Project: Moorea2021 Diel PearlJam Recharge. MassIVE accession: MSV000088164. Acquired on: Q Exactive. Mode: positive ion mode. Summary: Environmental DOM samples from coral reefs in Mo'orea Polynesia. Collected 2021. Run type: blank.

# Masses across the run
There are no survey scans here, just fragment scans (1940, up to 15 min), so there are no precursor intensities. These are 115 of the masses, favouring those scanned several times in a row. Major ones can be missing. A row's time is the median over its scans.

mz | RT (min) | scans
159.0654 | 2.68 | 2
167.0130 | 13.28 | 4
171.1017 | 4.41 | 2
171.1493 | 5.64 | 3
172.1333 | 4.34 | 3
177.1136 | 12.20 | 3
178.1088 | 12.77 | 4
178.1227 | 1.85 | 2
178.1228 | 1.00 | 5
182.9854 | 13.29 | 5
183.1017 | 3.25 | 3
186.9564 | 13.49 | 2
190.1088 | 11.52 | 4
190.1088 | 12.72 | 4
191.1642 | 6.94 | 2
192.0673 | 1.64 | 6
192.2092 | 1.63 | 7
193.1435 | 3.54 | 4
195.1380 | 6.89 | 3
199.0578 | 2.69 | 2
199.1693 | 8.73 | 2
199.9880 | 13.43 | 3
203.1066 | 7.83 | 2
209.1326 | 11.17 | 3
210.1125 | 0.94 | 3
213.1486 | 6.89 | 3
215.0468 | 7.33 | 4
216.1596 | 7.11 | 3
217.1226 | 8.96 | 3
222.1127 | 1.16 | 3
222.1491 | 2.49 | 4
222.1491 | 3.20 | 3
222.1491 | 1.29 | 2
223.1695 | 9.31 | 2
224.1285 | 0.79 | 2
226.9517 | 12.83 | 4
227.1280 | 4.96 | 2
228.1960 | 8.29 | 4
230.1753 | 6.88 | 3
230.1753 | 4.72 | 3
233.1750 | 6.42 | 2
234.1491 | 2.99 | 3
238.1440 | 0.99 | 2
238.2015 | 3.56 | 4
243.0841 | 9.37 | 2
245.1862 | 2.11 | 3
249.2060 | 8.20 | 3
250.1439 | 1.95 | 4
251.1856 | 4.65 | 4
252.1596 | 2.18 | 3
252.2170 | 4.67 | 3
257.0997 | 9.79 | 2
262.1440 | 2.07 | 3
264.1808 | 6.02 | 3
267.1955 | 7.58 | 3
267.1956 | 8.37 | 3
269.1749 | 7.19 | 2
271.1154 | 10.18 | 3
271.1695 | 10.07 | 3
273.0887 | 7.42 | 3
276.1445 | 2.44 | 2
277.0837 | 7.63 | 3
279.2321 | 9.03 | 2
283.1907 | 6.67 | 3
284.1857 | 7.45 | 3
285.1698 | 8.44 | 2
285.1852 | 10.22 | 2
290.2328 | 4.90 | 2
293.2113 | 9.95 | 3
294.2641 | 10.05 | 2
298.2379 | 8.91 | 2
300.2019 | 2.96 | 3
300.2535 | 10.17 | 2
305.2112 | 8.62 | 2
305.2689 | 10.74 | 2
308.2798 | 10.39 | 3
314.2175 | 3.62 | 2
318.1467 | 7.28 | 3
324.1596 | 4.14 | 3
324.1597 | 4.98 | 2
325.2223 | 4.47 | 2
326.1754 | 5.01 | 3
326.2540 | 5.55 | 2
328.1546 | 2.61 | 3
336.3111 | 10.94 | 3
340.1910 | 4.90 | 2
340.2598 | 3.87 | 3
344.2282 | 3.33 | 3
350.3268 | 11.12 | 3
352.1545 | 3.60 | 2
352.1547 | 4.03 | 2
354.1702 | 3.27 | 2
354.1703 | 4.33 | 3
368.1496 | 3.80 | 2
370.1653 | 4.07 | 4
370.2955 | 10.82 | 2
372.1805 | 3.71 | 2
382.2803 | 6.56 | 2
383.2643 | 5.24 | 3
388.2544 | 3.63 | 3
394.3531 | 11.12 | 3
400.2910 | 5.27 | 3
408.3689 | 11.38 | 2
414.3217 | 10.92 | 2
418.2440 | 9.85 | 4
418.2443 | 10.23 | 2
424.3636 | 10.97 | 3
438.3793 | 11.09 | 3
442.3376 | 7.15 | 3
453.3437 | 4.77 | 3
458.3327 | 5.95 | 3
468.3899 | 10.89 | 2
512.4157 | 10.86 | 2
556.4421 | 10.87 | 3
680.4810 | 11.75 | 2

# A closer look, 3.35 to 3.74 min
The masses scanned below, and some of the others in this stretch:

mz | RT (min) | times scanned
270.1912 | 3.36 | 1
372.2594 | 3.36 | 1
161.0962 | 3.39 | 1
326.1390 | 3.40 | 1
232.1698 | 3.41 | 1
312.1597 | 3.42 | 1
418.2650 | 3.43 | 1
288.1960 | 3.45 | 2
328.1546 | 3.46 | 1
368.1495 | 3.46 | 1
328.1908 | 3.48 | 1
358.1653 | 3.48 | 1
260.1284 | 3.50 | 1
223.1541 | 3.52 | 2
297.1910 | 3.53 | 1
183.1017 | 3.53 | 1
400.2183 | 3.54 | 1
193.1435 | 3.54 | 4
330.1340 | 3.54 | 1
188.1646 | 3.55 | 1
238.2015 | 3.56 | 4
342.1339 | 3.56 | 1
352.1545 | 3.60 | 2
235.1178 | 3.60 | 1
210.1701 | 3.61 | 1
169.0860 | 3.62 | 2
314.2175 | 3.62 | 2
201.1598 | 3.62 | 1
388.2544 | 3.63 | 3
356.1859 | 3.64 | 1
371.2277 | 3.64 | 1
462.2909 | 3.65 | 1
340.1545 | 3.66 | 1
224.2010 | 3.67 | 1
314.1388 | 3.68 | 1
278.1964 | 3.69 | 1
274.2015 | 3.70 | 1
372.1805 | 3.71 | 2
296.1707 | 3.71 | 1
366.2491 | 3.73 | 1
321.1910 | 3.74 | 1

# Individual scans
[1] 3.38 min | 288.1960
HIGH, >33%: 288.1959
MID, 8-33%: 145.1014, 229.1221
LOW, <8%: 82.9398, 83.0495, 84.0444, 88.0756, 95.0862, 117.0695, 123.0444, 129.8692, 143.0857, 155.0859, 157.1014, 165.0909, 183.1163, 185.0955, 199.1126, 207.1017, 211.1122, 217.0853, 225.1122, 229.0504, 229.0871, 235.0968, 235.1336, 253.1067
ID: The ion is C18H26NO2+.
Peaks:
288.1959 = precursor
229.1221 = C15H17O2+
211.1122 = C15H15O+
199.1126 = C14H15O+
185.0955 = C13H13O+
183.1163 = C14H15+
165.0909 = C10H13O2+
157.1014 = C12H13+
155.0859 = C12H11+
145.1014 = C11H13+
143.0857 = C11H11+
123.0444 = C7H7O2+
117.0695 = C9H9+
95.0862 = C7H11+
88.0756 = C4H10NO+
84.0444 = C4H6NO+
83.0495 = C5H7O+

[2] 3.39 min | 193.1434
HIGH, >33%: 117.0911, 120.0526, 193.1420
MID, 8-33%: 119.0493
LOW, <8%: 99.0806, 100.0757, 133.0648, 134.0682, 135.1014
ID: Fragments with one fitting formula: 117.0911 C6H13O2+.

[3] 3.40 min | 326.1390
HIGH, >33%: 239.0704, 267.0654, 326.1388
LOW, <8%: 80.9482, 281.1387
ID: The ion is C19H20NO4+.
Peaks:
326.1388 = precursor
267.0654 = C16H11O4+
239.0704 = C15H11O3+

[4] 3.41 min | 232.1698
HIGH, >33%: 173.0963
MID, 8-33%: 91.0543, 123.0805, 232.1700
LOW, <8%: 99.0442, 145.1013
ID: The ion is C15H22NO+.
Peaks:
232.1700 = precursor
173.0963 = C12H13O+
145.1013 = C11H13+
123.0805 = C8H11O+
91.0543 = C7H7+

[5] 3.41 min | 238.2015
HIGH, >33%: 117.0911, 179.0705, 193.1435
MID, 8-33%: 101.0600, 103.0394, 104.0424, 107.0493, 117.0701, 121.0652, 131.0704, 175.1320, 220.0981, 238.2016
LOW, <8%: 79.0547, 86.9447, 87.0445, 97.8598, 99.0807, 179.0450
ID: Ion C11H28NO4+, likely [M+NH4]+ of C11H24O4; structure open. A better scan would help confirm this.
Peaks:
238.2016 = precursor
193.1435 = C9H21O4+
117.0911 = C6H13O2+
103.0394 = C4H7O3+
101.0600 = C5H9O2+
99.0807 = C6H11O+
87.0445 = C4H7O2+
79.0547 = C6H7+

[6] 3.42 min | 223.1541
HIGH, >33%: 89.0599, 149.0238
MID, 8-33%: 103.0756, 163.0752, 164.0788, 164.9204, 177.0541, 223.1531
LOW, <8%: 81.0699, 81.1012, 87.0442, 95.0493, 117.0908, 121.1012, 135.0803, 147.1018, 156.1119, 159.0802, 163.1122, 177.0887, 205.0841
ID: Ion C10H23O5+, likely [M+H]+ of C10H22O5; structure open.
Structure candidates for C10H22O5 [M+H]+, most likely first:
CC(O)COC(C)COCCOCCO (in silico), p=0.16
2-[2-[2-(2-hydroxyethoxy)ethoxy]propoxy]propan-1-ol, CC(CO)OCC(C)OCCOCCO, p=0.08
CC(CO)OC(C)COCCOCCO (in silico), p=0.03
something else, p=0.73
Peaks:
223.1531 = precursor
147.1018 = C7H15O3+
135.0803 = C9H11O+
121.1012 = C9H13+
103.0756 = C5H11O2+
89.0599 = C4H9O2+
87.0442 = C4H7O2+

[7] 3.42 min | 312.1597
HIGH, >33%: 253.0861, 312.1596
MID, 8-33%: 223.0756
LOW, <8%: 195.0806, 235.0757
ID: The ion is C19H22NO3+.
Peaks:
312.1596 = precursor
253.0861 = C16H13O3+
223.0756 = C15H11O2+
195.0806 = C14H11O+

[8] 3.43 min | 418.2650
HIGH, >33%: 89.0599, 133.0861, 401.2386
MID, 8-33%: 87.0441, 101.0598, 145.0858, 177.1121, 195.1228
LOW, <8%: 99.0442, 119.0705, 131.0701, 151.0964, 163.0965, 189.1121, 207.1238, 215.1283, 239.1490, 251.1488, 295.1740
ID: Ion C17H40NO10+, likely [M+NH4]+ of C17H36O10; structure open.
Structure candidates for C17H36O10 [M+NH4]+, most likely first:
OCCOCCOCCOCCOCCOCC(O)COCCOCCO (in silico), p=0.08
OCCOCCOCCOCCOCC(O)COCCOCCOCCO (in silico), p=0.07
something else, p=0.85
Peaks:
401.2386 = C17H37O10+
195.1228 = C8H19O5+
177.1121 = C8H17O4+
151.0964 = C6H15O4+
145.0858 = C7H13O3+
133.0861 = C6H13O3+
101.0598 = C5H9O2+
89.0599 = C4H9O2+
87.0441 = C4H7O2+

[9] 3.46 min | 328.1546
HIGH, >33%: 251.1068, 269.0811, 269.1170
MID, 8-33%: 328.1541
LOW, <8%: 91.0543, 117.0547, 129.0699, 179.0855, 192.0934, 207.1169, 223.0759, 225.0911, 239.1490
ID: The ion is C19H22NO4+.
Peaks:
328.1541 = precursor
269.1170 = C17H17O3+
269.0811 = C16H13O4+
251.1068 = C17H15O2+
207.1169 = C16H15+
179.0855 = C14H11+
117.0547 = C5H9O3+

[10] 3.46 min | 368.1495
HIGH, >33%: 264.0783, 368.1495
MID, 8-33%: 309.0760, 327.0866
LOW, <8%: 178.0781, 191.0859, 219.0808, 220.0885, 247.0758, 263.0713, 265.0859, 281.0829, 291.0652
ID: Ion formula probably C21H22NO5+.
Peaks:
368.1495 = precursor
309.0760 = C18H13O5+
291.0652 = C18H11O4+
265.0859 = C17H13O3+
264.0783 = C17H12O3+•
247.0758 = C17H11O2+
219.0808 = C16H11O+

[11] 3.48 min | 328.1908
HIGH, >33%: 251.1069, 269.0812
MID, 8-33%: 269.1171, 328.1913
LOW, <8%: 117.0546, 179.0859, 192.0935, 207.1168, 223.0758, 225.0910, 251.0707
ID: Ion formula probably C20H26NO3+.

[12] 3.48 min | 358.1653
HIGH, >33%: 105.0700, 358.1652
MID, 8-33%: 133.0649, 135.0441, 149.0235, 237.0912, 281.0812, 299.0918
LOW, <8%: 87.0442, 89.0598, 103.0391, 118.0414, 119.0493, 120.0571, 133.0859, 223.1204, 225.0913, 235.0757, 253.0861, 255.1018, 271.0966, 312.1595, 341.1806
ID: The ion is C20H24NO5+.
Peaks:
358.1652 = precursor
312.1595 = C19H22NO3+
299.0918 = C17H15O5+
281.0812 = C17H13O4+
271.0966 = C16H15O4+
255.1018 = C16H15O3+
253.0861 = C16H13O3+
237.0912 = C16H13O2+
149.0235 = C8H5O3+
135.0441 = C8H7O2+
133.0649 = C9H9O+
105.0700 = C8H9+
103.0391 = C4H7O3+

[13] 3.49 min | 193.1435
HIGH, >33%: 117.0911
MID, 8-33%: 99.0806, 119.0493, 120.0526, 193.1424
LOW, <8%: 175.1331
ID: The ion is C9H21O4+.
Peaks:
193.1424 = precursor
117.0911 = C6H13O2+
99.0806 = C6H11O+

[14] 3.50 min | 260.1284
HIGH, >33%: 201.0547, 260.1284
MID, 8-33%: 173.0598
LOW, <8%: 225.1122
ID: The ion is C15H18NO3+.
Peaks:
260.1284 = precursor
201.0547 = C12H9O3+
173.0598 = C11H9O2+

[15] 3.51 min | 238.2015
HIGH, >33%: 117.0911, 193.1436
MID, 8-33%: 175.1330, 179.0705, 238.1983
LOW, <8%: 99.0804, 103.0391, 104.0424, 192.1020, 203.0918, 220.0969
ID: Ion C11H28NO4+, likely [M+NH4]+ of C11H24O4; structure open.
Peaks:
193.1436 = C9H21O4+
175.1330 = C9H19O3+
117.0911 = C6H13O2+
103.0391 = C4H7O3+
99.0804 = C6H11O+

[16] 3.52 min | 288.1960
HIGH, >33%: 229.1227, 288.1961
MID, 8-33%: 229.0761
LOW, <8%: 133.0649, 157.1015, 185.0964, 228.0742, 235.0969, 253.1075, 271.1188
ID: Ion formula probably C18H26NO2+.
Peaks:
288.1961 = precursor
229.1227 = C15H17O2+
157.1015 = C12H13+
133.0649 = C9H9O+

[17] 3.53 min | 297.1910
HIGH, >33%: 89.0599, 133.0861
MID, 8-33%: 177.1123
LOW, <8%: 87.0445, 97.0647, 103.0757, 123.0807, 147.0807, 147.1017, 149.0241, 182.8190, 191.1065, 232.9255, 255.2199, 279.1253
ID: The ion is C13H29O7+.
Peaks:
177.1123 = C8H17O4+
147.0807 = C10H11O+
133.0861 = C6H13O3+
89.0599 = C4H9O2+
87.0445 = C4H7O2+

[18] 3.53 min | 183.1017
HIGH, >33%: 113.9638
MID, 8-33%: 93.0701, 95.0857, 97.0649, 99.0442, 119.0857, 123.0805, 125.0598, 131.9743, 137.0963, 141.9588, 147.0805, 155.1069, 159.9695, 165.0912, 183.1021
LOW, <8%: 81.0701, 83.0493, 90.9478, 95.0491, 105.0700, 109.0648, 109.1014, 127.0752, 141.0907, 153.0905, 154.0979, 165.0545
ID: Ion C10H15O3+, likely [M+H]+ of C10H14O3; structure open.

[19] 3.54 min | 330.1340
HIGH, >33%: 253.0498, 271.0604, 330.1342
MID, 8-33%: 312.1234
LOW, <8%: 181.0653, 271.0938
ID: Ion formula probably C18H20NO5+.
Peaks:
330.1342 = precursor
312.1234 = C18H18NO4+
271.0604 = C15H11O5+
253.0498 = C15H9O4+

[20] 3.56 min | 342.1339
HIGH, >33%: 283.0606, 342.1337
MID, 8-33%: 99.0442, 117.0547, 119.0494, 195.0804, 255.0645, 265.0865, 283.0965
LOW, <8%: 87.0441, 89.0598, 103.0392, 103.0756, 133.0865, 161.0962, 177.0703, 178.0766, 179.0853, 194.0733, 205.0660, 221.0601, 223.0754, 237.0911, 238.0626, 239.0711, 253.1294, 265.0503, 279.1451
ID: Ion formula probably C19H20NO5+.
Peaks:
342.1337 = precursor
283.0965 = C17H15O4+
283.0606 = C16H11O5+
265.0865 = C17H13O3+
265.0503 = C16H9O4+
255.0645 = C15H11O4+
239.0711 = C15H11O3+
221.0601 = C15H9O2+
195.0804 = C14H11O+
179.0853 = C14H11+
177.0703 = C14H9+
119.0494 = C8H7O+
117.0547 = C5H9O3+
103.0392 = C4H7O3+
99.0442 = C5H7O2+
87.0441 = C4H7O2+

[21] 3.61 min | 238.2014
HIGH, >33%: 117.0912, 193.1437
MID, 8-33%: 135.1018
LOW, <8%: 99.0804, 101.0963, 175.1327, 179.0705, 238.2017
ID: Ion formula probably C11H28NO4+.
Structure candidates for C11H24O4 [M+NH4]+, most likely first:
1-[1-(1-ethoxypropan-2-yloxy)propan-2-yloxy]propan-2-ol, CCOCC(C)OCC(C)OCC(C)O, p=0.13
3-[3-(3-ethoxypropoxy)propoxy]propan-1-ol, CCOCCCOCCCOCCCO, p=0.05
something else, p=0.82
Peaks:
238.2017 = precursor
193.1437 = C9H21O4+
135.1018 = C6H15O3+
117.0912 = C6H13O2+
99.0804 = C6H11O+

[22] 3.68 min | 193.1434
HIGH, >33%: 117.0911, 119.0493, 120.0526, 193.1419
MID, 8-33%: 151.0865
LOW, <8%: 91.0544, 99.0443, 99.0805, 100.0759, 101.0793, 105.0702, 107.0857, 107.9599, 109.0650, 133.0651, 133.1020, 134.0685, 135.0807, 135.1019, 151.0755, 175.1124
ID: Fragments with one fitting formula: 135.1019 C6H15O3+, 117.0911 C6H13O2+.

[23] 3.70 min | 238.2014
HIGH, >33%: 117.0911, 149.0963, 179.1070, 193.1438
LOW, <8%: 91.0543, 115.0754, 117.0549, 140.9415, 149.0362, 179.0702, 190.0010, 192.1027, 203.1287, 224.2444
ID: Ion formula probably C11H28NO4+. A better scan would help confirm this.

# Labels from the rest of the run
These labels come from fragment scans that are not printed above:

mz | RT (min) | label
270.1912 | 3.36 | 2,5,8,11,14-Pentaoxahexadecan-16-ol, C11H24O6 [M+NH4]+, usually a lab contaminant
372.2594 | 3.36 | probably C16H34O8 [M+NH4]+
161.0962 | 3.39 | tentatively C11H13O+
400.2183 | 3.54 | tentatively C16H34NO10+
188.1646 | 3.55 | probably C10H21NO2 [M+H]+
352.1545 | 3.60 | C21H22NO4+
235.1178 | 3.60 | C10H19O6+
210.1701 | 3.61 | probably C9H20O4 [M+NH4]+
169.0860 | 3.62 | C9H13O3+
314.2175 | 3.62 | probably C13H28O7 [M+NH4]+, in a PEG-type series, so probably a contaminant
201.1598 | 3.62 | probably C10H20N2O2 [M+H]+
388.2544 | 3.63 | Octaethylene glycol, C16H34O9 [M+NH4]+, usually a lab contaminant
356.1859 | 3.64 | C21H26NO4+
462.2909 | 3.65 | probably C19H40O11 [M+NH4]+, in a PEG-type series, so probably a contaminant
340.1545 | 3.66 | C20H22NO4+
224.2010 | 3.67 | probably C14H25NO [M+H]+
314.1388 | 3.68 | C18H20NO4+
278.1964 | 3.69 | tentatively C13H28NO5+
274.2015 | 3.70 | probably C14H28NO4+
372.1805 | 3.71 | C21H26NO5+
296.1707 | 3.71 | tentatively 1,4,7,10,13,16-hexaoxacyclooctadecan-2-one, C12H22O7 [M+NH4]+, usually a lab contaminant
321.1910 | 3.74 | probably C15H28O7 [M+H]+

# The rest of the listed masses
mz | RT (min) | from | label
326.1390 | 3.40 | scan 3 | C19H20NO4+
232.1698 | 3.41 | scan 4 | C15H22NO+
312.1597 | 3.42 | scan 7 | C19H22NO3+
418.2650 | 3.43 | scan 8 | probably C17H36O10 [M+NH4]+, in a PEG-type series, so probably a contaminant
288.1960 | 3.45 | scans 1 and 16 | C18H26NO2+
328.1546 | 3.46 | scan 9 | C19H22NO4+
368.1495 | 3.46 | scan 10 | tentatively C21H22NO5+
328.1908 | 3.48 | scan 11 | tentatively C20H26NO3+
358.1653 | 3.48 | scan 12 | C20H24NO5+
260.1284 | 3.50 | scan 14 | C15H18NO3+
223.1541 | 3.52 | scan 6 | probably C10H22O5 [M+H]+
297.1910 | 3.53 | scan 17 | C13H29O7+
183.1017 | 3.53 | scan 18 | probably C10H14O3 [M+H]+
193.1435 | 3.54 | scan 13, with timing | probably [M+H]+ of the molecule that gives 210.1701 (C9H20O4)
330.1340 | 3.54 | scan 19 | tentatively C18H20NO5+
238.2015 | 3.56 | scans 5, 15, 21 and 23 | probably C11H24O4 [M+NH4]+
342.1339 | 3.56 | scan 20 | tentatively C19H20NO5+
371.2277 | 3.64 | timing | probably [M+H]+ of the molecule that gives 388.2544 (Octaethylene glycol), usually a lab contaminant
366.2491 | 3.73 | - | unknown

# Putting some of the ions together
- At 3.61 min, 2 masses probably come from one molecule, C9H20O4: 210.1701 [M+NH4]+ and 193.1435 [M+H]+.
- At 3.63 min, 2 masses probably come from one molecule, Octaethylene glycol (C16H34O9), usually a lab contaminant: 388.2544 [M+NH4]+ and 371.2277 [M+H]+.